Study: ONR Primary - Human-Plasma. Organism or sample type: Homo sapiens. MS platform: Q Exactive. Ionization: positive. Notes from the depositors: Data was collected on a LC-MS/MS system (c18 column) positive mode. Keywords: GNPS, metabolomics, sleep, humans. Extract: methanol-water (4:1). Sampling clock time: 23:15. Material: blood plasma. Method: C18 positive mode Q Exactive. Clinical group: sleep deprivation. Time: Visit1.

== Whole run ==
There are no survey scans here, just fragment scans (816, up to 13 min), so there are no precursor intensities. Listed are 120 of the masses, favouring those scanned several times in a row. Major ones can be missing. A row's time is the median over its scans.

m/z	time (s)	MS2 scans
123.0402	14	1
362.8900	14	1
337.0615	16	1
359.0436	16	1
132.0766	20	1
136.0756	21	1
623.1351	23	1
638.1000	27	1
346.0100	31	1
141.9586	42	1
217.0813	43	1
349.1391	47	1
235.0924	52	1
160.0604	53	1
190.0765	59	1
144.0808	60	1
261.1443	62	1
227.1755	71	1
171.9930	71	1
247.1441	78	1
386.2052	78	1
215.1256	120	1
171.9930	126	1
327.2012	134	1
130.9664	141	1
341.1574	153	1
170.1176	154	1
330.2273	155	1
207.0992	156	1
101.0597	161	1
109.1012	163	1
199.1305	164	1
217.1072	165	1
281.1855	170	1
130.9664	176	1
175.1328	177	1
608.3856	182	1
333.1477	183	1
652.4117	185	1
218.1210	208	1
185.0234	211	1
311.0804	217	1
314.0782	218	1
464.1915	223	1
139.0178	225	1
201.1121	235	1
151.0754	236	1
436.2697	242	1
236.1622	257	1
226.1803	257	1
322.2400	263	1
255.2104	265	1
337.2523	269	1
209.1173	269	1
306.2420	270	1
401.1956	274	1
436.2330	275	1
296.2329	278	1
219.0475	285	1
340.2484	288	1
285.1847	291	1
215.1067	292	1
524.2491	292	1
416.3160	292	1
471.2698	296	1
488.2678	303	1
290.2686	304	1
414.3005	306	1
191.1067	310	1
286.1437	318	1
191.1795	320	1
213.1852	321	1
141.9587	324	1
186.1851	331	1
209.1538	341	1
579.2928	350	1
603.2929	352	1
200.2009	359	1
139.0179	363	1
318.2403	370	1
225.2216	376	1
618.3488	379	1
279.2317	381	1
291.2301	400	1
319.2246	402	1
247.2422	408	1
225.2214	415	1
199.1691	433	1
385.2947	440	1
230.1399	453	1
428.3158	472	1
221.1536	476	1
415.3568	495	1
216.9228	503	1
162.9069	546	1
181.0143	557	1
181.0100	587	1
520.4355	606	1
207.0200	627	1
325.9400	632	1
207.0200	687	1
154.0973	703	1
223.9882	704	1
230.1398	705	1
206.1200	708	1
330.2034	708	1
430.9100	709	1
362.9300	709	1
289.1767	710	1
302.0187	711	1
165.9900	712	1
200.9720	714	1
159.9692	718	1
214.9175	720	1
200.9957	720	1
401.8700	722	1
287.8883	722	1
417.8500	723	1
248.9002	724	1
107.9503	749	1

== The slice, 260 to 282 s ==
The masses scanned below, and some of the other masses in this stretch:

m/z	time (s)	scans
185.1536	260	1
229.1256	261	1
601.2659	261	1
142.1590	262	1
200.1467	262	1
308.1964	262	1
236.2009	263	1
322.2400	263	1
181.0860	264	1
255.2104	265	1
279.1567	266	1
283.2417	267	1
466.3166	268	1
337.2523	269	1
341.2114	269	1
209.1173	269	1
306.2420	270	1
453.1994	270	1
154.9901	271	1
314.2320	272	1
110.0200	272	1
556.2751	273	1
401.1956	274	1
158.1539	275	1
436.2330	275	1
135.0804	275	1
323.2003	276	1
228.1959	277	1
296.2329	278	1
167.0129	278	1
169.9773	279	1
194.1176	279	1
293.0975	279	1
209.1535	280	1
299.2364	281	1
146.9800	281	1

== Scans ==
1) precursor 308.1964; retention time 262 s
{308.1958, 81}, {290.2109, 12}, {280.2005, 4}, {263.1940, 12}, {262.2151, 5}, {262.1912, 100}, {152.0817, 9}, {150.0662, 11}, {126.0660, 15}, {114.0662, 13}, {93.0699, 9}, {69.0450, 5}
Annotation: Neutral losses: CH2O2 to 262.1912. Formula candidates: C16H26N3O3+ 0.85. Top candidate: [M+H]+ of C16H25N3O3. Assuming C16H26N3O3+: peaks explained: 262.1912 C15H24N3O+, 152.0817 C7H10N3O+, 150.0662 C7H8N3O+, 126.0660 C5H8N3O+, 114.0662 C4H8N3O+, 93.0699 C7H9+, 69.0450 C3H5N2+.

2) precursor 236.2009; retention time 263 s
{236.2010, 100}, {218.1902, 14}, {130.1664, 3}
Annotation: Likely formula C15H25NO ([M+H]+, ion C15H26NO+). This scan alone may not settle the call. (p = 0.72).
Peak assignments: 218.1902 = C15H24N+ (H2O lost); 236.2010 = C15H26NO+ (precursor)

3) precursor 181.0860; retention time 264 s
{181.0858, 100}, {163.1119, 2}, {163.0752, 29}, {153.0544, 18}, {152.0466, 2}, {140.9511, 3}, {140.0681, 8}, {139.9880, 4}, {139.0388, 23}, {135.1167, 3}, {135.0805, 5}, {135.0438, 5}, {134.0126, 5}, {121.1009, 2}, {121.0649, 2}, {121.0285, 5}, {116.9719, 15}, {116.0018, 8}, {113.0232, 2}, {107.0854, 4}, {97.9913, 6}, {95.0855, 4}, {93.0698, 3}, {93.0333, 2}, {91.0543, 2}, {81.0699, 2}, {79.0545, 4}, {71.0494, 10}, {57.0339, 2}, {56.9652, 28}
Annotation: Likely formula C10H12O3 ([M+H]+, ion C10H13O3+). (p = 0.77).
Chance of each structure for C10H12O3 [M+H]+: 1-(2,4-Dihydroxyphenyl)-1-butanone, CCCC(=O)c1ccc(O)cc1O, p=7%; 4-hydroxy-6-[(E)-pent-1-enyl]pyran-2-one, CCCC=Cc1cc(O)cc(=O)o1, p=5%; other, p=88%
Peak assignments: 57.0339 = C3H5O+; 71.0494 = C4H7O+; 79.0545 = C6H7+; 81.0699 = C6H9+; 91.0543 = C7H7+ (C3H6O3 lost); 93.0333 = C6H5O+ (C4H8O2 lost); 93.0698 = C7H9+ (C3H4O3 lost); 95.0855 = C7H11+ (C3H2O3 lost); 107.0854 = C8H11+ (C2H2O3 lost); 113.0232 = C5H5O3+ (C5H8 lost); 121.0285 = C7H5O2+ (C3H8O lost); 121.0649 = C8H9O+ (C2H4O2 lost); 135.0438 = C8H7O2+ (C2H6O lost); 135.0805 = C9H11O+ (CH2O2 lost); 139.0388 = C7H7O3+ (C3H6 lost); 153.0544 = C8H9O3+ (C2H4 lost); 163.0752 = C10H11O2+ (H2O lost); 181.0858 = C10H13O3+ (precursor)

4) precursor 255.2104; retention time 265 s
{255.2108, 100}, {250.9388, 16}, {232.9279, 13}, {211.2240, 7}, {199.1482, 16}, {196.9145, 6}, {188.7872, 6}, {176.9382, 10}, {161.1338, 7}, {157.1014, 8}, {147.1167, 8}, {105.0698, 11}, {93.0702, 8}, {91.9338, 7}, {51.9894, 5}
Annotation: Ion formula C19H27+; adduct and structure open. This scan alone may not settle the call.

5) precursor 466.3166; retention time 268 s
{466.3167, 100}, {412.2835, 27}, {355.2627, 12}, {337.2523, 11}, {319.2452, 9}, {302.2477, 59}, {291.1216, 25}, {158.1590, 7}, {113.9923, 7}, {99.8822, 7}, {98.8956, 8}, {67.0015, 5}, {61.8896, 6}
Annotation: [M+H]+ of C26H43NO6; a weak lead is glycocholic acid, CC(CCC(=O)NCC(=O)O)C1CCC2C3C(O)CC4CC(O)CCC4(C)C3CC(O)C12C or something close to it. (p = 0.58).
Chance of each structure for C26H43NO6 [M+H]+: glycocholic acid, CC(CCC(=O)NCC(=O)O)C1CCC2C3C(O)CC4CC(O)CCC4(C)C3CC(O)C12C, p=9%; CC(CCC(=O)NCC(=O)O)C1CCC2C3CC(O)C4C(O)CCCC4(C)C3CC(O)C12C, p=8%; CC(CCC=O)C1CCC2C3C(O)CC4CC(O)(NCC(=O)O)CCC4(C)C3CC(O)C12C, p=7%; CC(CCC(=O)NCC(=O)O)C1CCC2C3(O)CCC4CC(O)CCC4(C)C3CC(O)C12C, p=7%; CC(CCC(=O)O)C1CCC2C3C(O)CC4CC(OC(=O)CN)CCC4(C)C3CC(O)C12C, p=6%; other, p=63%
Peak assignments: 302.2477 = C20H32NO+; 337.2523 = C24H33O+; 355.2627 = C24H35O2+; 412.2835 = C26H38NO3+ (3 H2O lost); 466.3167 = C26H44NO6+ (precursor)

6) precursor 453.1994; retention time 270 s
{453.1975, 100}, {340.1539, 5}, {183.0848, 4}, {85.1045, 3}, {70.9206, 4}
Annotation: Ion formula probably C23H30N2NaO6+. This scan alone may not settle the call.

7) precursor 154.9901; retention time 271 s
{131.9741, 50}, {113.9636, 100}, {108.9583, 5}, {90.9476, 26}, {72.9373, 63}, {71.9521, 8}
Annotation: Reads as inorganic or metal-containing ion. (p = 0.80)

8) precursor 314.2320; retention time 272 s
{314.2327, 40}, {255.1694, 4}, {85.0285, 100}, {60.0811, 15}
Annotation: Ion formula probably C17H32NO4+. (p = 0.87). Likely class: Fatty Acyls.
Peak assignments: 60.0811 = C3H10N+; 85.0285 = C4H5O2+; 314.2327 = C17H32NO4+ (precursor)

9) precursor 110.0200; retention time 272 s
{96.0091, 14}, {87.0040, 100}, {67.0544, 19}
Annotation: Reads as inorganic or metal-containing ion. This scan alone may not settle the call. (p = 0.90)

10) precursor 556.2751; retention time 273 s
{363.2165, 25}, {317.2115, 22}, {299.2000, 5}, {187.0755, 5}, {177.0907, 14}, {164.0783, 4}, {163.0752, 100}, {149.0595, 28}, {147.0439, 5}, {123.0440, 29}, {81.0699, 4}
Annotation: Likely formula C27H38O11 ([M+NH4]+, ion C27H42NO11+). (p = 0.89).
Peak assignments: 81.0699 = C6H9+; 123.0440 = C7H7O2+; 147.0439 = C9H7O2+; 149.0595 = C9H9O2+; 163.0752 = C10H11O2+; 177.0907 = C11H13O2+; 187.0755 = C12H11O2+; 299.2000 = C20H27O2+; 317.2115 = C20H29O3+; 363.2165 = C21H31O5+

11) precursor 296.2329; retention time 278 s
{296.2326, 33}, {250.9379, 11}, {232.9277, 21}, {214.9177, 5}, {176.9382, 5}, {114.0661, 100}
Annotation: Fragments with one fitting formula: 114.0661 C4H8N3O+. Formula candidates: C16H30N3O2+ 0.16.

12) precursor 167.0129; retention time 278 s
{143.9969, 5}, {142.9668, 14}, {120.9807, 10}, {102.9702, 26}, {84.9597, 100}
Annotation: Reads as inorganic or metal-containing ion. (p = 0.80)

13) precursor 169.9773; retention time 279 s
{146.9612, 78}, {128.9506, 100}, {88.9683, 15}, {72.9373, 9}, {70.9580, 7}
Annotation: Reads as inorganic or metal-containing ion. (p = 0.80)

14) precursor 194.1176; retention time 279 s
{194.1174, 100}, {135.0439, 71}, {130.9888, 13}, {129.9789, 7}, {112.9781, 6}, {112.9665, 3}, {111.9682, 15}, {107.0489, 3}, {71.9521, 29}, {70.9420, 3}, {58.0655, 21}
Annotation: Likely formula C11H16NO2 ([M]+, ion C11H16NO2+). (p = 0.81).
Chance of each structure for C11H16NO2 [M]+: (4-carboxyphenyl)methyl-trimethylazanium, C[N+](C)(C)Cc1ccc(C(=O)O)cc1, p=48%; (3-carboxyphenyl)methyl-trimethylazanium, C[N+](C)(C)Cc1cccc(C(=O)O)c1, p=3%; other, p=49%
Peak assignments: 58.0655 = C3H8N+; 107.0489 = C7H7O+ (C4H9NO lost); 135.0439 = C8H7O2+ (C3H9N lost); 194.1174 = C11H16NO2+ (precursor)

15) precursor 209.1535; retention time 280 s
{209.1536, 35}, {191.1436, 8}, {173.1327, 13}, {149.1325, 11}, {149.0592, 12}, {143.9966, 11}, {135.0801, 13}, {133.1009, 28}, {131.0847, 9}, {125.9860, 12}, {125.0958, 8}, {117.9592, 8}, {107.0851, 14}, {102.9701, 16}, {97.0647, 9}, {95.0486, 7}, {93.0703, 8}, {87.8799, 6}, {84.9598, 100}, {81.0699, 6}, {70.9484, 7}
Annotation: Ion formula C13H21O2+; adduct and structure open. This scan alone may not settle the call. Much of the strong signal is not assigned to this ion.

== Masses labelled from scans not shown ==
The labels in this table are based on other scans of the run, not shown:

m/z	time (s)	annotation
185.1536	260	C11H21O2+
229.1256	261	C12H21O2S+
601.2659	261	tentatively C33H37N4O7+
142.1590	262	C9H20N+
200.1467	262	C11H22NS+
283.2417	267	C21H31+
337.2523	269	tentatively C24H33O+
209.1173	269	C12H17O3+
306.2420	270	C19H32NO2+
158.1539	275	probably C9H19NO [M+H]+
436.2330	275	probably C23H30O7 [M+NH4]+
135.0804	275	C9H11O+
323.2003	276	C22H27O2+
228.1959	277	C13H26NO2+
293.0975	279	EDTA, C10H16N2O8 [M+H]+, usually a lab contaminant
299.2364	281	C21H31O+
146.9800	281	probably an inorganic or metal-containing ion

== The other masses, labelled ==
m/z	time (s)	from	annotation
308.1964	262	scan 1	unknown
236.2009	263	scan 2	probably C15H25NO [M+H]+
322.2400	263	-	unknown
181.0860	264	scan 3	probably C10H12O3 [M+H]+
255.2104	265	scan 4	probably C19H27+
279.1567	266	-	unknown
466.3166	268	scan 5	tentatively glycocholic acid or an isomer, C26H43NO6 [M+H]+
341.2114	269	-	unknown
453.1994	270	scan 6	tentatively C23H30N2NaO6+
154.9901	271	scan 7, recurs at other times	probably an inorganic or metal-containing ion (perhaps background, or a peak's tail)
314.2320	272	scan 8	tentatively C17H32NO4+
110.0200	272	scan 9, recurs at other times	probably an inorganic or metal-containing ion (perhaps background, or a peak's tail)
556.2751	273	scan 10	probably C27H38O11 [M+NH4]+
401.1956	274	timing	probably [M+H-H2O]+ of the molecule that gives 436.2330 (C23H30O7)
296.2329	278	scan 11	unknown
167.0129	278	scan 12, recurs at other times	probably an inorganic or metal-containing ion (perhaps background, or a peak's tail)
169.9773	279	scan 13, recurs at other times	probably an inorganic or metal-containing ion (perhaps background, or a peak's tail)
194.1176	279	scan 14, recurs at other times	probably C11H16NO2 [M]+ (perhaps background, or a peak's tail)
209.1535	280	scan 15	probably C13H21O2+ (the spectrum may be mixed)

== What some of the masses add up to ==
- At 275 s, 2 masses probably come from one molecule, C23H30O7: 436.2330 [M+NH4]+ and 401.1956 [M+H-H2O]+.